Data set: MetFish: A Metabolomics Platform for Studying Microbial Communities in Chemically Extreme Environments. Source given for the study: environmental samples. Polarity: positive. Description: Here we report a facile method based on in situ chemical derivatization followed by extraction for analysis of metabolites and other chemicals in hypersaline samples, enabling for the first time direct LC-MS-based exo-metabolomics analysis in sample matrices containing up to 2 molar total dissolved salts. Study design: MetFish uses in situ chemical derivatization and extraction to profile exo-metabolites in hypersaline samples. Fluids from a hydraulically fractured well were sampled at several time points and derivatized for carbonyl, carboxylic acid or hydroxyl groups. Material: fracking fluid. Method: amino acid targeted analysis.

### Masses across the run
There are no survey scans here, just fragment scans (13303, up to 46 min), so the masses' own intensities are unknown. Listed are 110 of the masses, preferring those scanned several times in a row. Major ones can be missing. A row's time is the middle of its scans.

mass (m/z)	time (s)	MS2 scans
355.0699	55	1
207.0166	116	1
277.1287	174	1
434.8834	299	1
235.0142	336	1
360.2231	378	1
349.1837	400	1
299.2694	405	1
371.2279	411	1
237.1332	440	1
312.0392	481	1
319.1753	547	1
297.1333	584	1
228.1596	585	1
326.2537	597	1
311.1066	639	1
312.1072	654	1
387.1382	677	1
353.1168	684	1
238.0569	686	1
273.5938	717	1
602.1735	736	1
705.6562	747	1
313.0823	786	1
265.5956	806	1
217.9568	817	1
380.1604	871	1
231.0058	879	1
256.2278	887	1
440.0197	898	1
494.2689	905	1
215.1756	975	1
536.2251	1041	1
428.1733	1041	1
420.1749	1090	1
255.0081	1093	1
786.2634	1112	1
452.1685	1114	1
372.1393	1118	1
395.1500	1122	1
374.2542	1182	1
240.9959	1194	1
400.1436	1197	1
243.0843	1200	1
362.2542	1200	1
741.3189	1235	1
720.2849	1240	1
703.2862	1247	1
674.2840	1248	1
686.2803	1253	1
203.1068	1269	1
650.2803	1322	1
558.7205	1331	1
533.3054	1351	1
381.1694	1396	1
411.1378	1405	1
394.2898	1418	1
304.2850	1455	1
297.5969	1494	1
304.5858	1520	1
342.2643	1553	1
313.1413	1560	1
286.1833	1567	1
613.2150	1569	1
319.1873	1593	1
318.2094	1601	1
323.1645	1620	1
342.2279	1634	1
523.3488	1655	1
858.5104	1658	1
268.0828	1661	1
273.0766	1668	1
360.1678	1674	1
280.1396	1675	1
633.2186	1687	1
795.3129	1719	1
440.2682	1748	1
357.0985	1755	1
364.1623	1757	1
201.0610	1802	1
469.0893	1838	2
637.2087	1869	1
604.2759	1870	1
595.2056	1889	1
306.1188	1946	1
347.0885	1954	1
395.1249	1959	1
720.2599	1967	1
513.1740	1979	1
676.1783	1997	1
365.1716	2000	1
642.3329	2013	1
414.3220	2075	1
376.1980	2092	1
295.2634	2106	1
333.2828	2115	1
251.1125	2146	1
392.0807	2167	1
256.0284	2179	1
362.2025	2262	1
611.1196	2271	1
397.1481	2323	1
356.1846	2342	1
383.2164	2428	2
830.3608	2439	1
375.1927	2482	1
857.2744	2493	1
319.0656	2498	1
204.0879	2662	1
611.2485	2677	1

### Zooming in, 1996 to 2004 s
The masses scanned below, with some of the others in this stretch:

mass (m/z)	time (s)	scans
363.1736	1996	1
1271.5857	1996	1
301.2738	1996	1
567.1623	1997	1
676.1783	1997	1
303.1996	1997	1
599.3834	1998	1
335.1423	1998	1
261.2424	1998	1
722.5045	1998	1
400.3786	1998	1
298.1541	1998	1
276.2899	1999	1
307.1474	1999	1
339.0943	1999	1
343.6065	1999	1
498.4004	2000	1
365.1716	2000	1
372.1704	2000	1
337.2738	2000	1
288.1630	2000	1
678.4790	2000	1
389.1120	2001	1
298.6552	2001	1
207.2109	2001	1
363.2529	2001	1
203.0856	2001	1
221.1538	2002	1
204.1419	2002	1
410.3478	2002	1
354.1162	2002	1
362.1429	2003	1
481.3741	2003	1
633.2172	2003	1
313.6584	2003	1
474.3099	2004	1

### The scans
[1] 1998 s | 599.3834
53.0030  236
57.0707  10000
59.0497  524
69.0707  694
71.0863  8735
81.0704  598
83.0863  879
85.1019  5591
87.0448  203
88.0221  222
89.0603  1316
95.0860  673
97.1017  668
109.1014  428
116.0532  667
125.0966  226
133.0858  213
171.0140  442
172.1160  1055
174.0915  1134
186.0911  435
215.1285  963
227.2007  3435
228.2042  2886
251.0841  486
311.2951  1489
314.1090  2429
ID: Small ions: 97.1017 C7H13+, 95.0860 C7H11+, 89.0603 C4H9O2+, 85.1019 C6H13+, 83.0863 C6H11+, 81.0704 C6H9+, 71.0863 C5H11+, 69.0707 C5H9+, 59.0497 C3H7O+, 57.0707 C4H9+.

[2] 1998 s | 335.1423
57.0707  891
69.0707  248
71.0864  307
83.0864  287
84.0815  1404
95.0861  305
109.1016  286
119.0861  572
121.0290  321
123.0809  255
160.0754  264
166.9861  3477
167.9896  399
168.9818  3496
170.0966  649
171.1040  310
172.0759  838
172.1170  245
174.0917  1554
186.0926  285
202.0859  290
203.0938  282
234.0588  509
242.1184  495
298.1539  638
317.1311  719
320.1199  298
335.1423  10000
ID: Probably not a sample metabolite as such: calcium adduct ion, CaC11H27N4O3S+.

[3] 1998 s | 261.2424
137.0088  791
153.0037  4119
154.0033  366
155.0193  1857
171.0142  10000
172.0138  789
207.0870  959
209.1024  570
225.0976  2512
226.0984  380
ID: Ion formula probably C15H33O3+. This spectrum alone may not be enough to confirm it. Much of the strong signal is not assigned to this ion.

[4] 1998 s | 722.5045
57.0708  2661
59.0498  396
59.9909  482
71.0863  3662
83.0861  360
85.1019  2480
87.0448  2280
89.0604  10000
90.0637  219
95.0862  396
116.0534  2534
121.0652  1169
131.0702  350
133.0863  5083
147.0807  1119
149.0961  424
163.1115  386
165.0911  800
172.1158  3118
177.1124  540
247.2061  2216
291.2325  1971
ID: [M+NH4]+ of C37H68O12; a weak lead is CCCCCCCCCc1ccc(OCCOCCOCCOCCOCCOCCOCCOCCOCCOCCOCCO)cc1 or something close to it. Likely class: Phenol ethers.
Candidates for C37H68O12 [M+NH4]+, with the chance of each: CCCCCCCCCc1ccc(OCCOCCOCCOCCOCCOCCOCCOCCOCCOCCOCCO)cc1 37%; CCCCCCC(C)(C)c1ccc(OCCOCCOCCOCCOCCOCCOCCOCCOCCOCCOCCO)cc1 11%; CCC(C)CCC(CC)c1ccc(OCCOCCOCCOCCOCCOCCOCCOCCOCCOCCOCCO)cc1 6%; other 46%
Peak assignments: m/z 291.2325 C19H31O2+; m/z 247.2061 C17H27O+; m/z 177.1124 C8H17O4+; m/z 165.0911 C10H13O2+; m/z 149.0961 C10H13O+; m/z 147.0807 C10H11O+; m/z 133.0863 C6H13O3+; m/z 121.0652 C8H9O+; m/z 89.0604 C4H9O2+; m/z 87.0448 C4H7O2+; m/z 85.1019 C6H13+; m/z 71.0863 C5H11+; m/z 57.0708 C4H9+

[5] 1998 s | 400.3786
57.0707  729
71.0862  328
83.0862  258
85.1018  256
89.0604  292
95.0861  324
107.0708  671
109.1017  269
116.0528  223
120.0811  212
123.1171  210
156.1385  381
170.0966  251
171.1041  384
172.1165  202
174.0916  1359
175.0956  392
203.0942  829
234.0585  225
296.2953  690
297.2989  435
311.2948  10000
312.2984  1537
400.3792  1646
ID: Formula candidates: C24H50NO3+, score 0.73. If right, neutral C24H49NO3, [M+H]+. Assuming C24H50NO3+: assigned ions: 311.2948 C20H39O2+, 296.2953 C19H38NO+, 107.0708 C4H11O3+, 57.0707 C4H9+.

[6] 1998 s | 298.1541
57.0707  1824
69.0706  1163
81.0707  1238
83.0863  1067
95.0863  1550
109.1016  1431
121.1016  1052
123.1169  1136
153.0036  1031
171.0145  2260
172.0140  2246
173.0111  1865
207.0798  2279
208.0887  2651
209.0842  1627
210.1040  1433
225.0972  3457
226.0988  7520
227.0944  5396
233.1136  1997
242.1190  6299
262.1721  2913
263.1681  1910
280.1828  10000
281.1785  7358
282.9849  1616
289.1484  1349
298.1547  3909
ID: Small ions: 123.1169 C9H15+, 121.1016 C9H13+, 109.1016 C8H13+, 95.0863 C7H11+, 83.0863 C6H11+, 81.0707 C6H9+, 69.0706 C5H9+, 57.0707 C4H9+.

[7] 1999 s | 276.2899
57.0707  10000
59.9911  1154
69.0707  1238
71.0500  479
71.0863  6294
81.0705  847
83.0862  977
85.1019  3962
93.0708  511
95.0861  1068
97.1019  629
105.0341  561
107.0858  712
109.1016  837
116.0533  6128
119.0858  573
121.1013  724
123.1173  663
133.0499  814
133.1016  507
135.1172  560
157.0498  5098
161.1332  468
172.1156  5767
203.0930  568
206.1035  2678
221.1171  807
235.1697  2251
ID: Small ions: 71.0863 C5H11+, 69.0707 C5H9+, 57.0707 C4H9+.

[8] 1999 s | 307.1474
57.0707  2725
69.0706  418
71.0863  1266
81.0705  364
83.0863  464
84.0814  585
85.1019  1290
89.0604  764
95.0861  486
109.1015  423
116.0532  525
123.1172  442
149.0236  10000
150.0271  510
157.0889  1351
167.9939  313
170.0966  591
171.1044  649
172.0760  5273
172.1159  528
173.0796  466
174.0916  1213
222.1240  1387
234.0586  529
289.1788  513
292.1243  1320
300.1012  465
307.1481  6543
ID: Ion C16H23N2O2S+, likely [M+H]+ of C16H22N2O2S; structure open. Likely class: Naphthalenes.
Peak assignments: m/z 307.1481 C16H23N2O2S+ precursor; m/z 292.1243 C15H20N2O2S+•; m/z 234.0586 C12H12NO2S+ (loss of C4H11N); m/z 172.1159 C9H18NS+; m/z 172.0760 C11H10NO+; m/z 157.0889 C11H11N+•; m/z 123.1172 C9H15+; m/z 116.0532 C5H10NS+; m/z 109.1015 C8H13+; m/z 95.0861 C7H11+; m/z 85.1019 C6H13+; m/z 84.0814 C5H10N+; m/z 83.0863 C6H11+; m/z 71.0863 C5H11+; m/z 69.0706 C5H9+; m/z 57.0707 C4H9+

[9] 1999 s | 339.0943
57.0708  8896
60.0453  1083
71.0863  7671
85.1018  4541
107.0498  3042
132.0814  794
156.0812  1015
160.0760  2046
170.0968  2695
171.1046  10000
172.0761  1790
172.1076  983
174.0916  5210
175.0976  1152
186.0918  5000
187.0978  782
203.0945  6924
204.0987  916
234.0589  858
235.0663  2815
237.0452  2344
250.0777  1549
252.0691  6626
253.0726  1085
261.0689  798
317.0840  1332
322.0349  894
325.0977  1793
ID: Small ions: 156.0812 C11H10N+, 132.0814 C9H10N+, 107.0498 C7H7O+, 85.1018 C6H13+, 71.0863 C5H11+, 60.0453 C2H6NO+, 57.0708 C4H9+. Formula candidates: C13H15N4O7+, score 0.39.

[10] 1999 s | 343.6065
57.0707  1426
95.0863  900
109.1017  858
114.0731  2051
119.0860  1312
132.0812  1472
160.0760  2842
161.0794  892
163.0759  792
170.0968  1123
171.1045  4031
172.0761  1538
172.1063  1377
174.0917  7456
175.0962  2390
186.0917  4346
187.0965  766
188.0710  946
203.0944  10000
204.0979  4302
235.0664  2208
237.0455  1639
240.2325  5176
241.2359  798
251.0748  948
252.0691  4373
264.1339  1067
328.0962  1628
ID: Small ions: 132.0812 C9H10N+, 119.0860 C9H11+, 109.1017 C8H13+, 95.0863 C7H11+, 57.0707 C4H9+.

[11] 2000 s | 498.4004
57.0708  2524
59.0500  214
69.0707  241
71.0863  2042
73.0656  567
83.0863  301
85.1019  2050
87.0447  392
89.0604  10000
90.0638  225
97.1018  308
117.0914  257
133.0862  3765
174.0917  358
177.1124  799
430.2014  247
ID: [M+NH4]+ of C25H52O8; a weak lead is CCCCCCCCCCCOCCOCCOCCOCCOCCOCCOCCO or something close to it. Likely class: Organooxygen compounds.
Peak assignments: m/z 177.1124 C8H17O4+; m/z 133.0862 C6H13O3+; m/z 89.0604 C4H9O2+; m/z 85.1019 C6H13+; m/z 73.0656 C4H9O+; m/z 71.0863 C5H11+; m/z 57.0708 C4H9+

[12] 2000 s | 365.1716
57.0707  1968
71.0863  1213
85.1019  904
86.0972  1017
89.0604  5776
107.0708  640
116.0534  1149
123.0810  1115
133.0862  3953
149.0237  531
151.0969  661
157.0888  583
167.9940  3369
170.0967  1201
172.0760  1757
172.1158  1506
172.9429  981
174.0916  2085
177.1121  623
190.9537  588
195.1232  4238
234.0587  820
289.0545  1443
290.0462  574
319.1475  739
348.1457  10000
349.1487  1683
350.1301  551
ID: Ion formula probably C18H25N2O6+.
Peak assignments: m/z 348.1457 C18H22NO6+ (loss of NH3); m/z 195.1232 C8H19O5+; m/z 177.1121 C8H17O4+; m/z 172.0760 C11H10NO+; m/z 151.0969 C6H15O4+; m/z 149.0237 C8H5O3+; m/z 133.0862 C6H13O3+; m/z 123.0810 C8H11O+; m/z 107.0708 C4H11O3+; m/z 89.0604 C4H9O2+; m/z 86.0972 C5H12N+; m/z 85.1019 C6H13+; m/z 71.0863 C5H11+; m/z 57.0707 C4H9+

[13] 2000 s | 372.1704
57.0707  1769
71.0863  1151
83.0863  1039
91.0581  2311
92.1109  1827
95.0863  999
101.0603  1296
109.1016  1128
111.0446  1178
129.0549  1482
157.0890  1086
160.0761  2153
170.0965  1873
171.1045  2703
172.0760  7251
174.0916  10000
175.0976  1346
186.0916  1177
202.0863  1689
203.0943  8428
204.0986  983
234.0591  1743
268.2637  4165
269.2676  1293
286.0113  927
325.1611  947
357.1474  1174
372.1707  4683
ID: Small ions: 111.0446 C6H7O2+, 109.1016 C8H13+, 101.0603 C5H9O2+, 95.0863 C7H11+, 83.0863 C6H11+, 71.0863 C5H11+, 57.0707 C4H9+.

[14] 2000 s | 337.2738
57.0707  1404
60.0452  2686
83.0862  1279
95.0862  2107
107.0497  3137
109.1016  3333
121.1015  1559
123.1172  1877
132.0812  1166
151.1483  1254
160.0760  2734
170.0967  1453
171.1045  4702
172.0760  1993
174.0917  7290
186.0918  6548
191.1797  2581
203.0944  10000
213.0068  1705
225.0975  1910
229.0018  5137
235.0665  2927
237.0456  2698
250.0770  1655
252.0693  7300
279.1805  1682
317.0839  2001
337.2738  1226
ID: Small ions: 151.1483 C11H19+, 132.0812 C9H10N+, 123.1172 C9H15+, 121.1015 C9H13+, 109.1016 C8H13+, 107.0497 C7H7O+, 95.0862 C7H11+, 83.0862 C6H11+, 60.0452 C2H6NO+, 57.0707 C4H9+.

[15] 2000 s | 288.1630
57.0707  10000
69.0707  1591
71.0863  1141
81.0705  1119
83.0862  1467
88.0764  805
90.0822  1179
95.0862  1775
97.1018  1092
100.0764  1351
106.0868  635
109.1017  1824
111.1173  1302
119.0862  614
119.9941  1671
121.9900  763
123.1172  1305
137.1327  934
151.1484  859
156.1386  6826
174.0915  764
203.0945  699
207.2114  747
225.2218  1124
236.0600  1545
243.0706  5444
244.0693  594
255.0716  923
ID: Ion formula probably C14H26NO3S+.
Peak assignments: m/z 156.1386 C9H18NO+; m/z 151.1484 C11H19+; m/z 137.1327 C10H17+; m/z 123.1172 C9H15+; m/z 119.0862 C9H11+; m/z 111.1173 C8H15+; m/z 109.1017 C8H13+; m/z 106.0868 C4H12NO2+; m/z 100.0764 C5H10NO+; m/z 97.1018 C7H13+; m/z 95.0862 C7H11+; m/z 88.0764 C4H10NO+; m/z 83.0862 C6H11+; m/z 81.0705 C6H9+; m/z 71.0863 C5H11+; m/z 69.0707 C5H9+; m/z 57.0707 C4H9+

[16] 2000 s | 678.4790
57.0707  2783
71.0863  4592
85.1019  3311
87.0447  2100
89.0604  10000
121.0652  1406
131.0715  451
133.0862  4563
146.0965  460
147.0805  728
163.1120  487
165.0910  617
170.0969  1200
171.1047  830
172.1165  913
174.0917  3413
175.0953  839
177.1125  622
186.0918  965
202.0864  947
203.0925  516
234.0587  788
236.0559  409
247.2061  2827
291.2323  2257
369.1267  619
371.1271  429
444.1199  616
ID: Composition C35H68NO11+; not identified further. Likely class: Phenol ethers.
Peak assignments: m/z 291.2323 C19H31O2+; m/z 247.2061 C17H27O+; m/z 236.0559 C11H10NO5+; m/z 203.0925 C9H15O5+; m/z 202.0864 C12H12NO2+; m/z 186.0918 C12H12NO+; m/z 177.1125 C8H17O4+; m/z 165.0910 C10H13O2+; m/z 163.1120 C11H15O+; m/z 147.0805 C10H11O+; m/z 133.0862 C6H13O3+; m/z 131.0715 C6H11O3+; m/z 121.0652 C8H9O+; m/z 89.0604 C4H9O2+; m/z 87.0447 C4H7O2+; m/z 85.1019 C6H13+; m/z 71.0863 C5H11+; m/z 57.0707 C4H9+

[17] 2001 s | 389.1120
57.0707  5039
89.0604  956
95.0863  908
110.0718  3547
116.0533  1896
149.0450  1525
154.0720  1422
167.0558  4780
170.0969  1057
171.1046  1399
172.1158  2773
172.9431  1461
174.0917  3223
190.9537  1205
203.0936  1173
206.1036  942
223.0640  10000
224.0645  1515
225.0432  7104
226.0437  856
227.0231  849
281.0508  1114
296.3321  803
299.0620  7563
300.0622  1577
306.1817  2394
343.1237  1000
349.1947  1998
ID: Small ions: 110.0718 C5H8N3+, 95.0863 C7H11+, 89.0604 C4H9O2+, 57.0707 C4H9+. Commonly read as 110.0718 (histidine immonium), though other structures fit.

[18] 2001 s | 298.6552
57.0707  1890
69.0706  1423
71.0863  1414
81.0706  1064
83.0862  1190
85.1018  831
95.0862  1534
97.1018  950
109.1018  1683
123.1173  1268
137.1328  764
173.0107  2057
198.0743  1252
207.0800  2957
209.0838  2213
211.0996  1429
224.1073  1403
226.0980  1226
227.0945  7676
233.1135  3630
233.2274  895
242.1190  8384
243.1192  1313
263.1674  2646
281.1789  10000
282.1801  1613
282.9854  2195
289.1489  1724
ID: Small ions: 97.1018 C7H13+, 95.0862 C7H11+, 85.1018 C6H13+, 83.0862 C6H11+, 81.0706 C6H9+, 71.0863 C5H11+, 69.0706 C5H9+, 57.0707 C4H9+.

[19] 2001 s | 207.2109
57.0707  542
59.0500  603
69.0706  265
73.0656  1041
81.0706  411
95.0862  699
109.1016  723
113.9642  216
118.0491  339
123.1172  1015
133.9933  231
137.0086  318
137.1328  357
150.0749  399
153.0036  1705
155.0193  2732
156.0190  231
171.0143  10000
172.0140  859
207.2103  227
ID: Ion formula probably C15H27+. Another ion of the same compound would help confirm this. Much of the strong signal is not assigned to this ion.

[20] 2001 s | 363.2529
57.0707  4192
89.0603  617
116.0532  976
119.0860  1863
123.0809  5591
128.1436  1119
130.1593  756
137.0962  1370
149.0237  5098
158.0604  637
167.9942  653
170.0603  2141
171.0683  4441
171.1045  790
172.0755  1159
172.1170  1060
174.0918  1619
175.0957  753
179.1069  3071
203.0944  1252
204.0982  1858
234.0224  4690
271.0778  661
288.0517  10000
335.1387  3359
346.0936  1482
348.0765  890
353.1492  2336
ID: Ion formula probably C22H35O4+. Much of the strong signal is not assigned to this ion.

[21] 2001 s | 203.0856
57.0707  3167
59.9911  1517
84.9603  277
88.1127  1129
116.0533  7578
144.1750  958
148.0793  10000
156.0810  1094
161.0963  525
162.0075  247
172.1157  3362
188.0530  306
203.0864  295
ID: Small ions: 88.1127 C5H14N+, 57.0707 C4H9+.

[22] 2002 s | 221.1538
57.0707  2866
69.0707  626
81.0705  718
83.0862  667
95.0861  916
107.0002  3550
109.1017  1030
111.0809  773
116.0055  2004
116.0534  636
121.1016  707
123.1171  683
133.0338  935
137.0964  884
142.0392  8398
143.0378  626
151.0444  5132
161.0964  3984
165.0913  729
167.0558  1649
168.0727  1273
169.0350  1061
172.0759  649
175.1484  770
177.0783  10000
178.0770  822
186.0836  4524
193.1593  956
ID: Ion formula probably C14H21O2+. Much of the strong signal is not assigned to this ion.

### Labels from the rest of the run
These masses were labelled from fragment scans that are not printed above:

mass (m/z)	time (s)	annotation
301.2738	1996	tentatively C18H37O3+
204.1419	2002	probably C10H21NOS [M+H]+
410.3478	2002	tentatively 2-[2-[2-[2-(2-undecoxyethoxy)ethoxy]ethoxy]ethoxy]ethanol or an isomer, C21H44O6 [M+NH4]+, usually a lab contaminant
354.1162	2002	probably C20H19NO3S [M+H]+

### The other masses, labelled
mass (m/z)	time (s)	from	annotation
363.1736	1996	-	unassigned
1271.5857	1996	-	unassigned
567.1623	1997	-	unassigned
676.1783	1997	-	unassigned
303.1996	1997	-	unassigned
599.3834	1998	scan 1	unassigned
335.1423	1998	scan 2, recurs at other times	probably a calcium adduct ion (perhaps background, or a peak's tail)
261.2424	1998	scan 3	tentatively C15H33O3+ (the spectrum may be mixed)
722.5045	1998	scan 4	tentatively CCCCCCCCCc1ccc(OCCOCCOCCOCCOCCOCCOCCOCCOCCOCCOCCO)cc1 or an isomer, C37H68O12 [M+NH4]+, usually a lab contaminant
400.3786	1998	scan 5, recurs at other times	unassigned (perhaps background, or a peak's tail)
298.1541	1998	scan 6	unassigned
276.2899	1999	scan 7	unassigned
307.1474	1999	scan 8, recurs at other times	probably C16H22N2O2S [M+H]+ (perhaps background, or a peak's tail)
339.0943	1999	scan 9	unassigned
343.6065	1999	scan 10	unassigned
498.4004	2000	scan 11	tentatively CCCCCCCCCCCOCCOCCOCCOCCOCCOCCOCCO or an isomer, C25H52O8 [M+NH4]+, usually a lab contaminant
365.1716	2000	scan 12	tentatively C18H25N2O6+
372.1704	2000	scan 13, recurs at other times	unassigned (perhaps background, or a peak's tail)
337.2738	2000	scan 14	unassigned
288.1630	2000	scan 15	tentatively C14H26NO3S+
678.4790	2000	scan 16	C35H68NO11+
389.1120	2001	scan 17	unassigned
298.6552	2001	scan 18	unassigned
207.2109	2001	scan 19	tentatively C15H27+ (the spectrum may be mixed)
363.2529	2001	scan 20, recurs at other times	tentatively C22H35O4+ (the spectrum may be mixed) (perhaps background, or a peak's tail)
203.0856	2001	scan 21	unassigned
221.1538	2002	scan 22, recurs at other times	tentatively C14H21O2+ (the spectrum may be mixed) (perhaps background, or a peak's tail)
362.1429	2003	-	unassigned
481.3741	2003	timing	probably [M+H]+ of the molecule that gives 498.4004 (tentatively CCCCCCCCCCCOCCOCCOCCOCCOCCOCCOCCO or an isomer), usually a lab contaminant
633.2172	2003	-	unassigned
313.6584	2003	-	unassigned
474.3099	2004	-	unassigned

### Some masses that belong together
- At 2000 s, 2 masses probably come from one molecule, tentatively CCCCCCCCCCCOCCOCCOCCOCCOCCOCCOCCO or an isomer (C25H52O8), usually a lab contaminant: 498.4004 [M+NH4]+ and 481.3741 [M+H]+.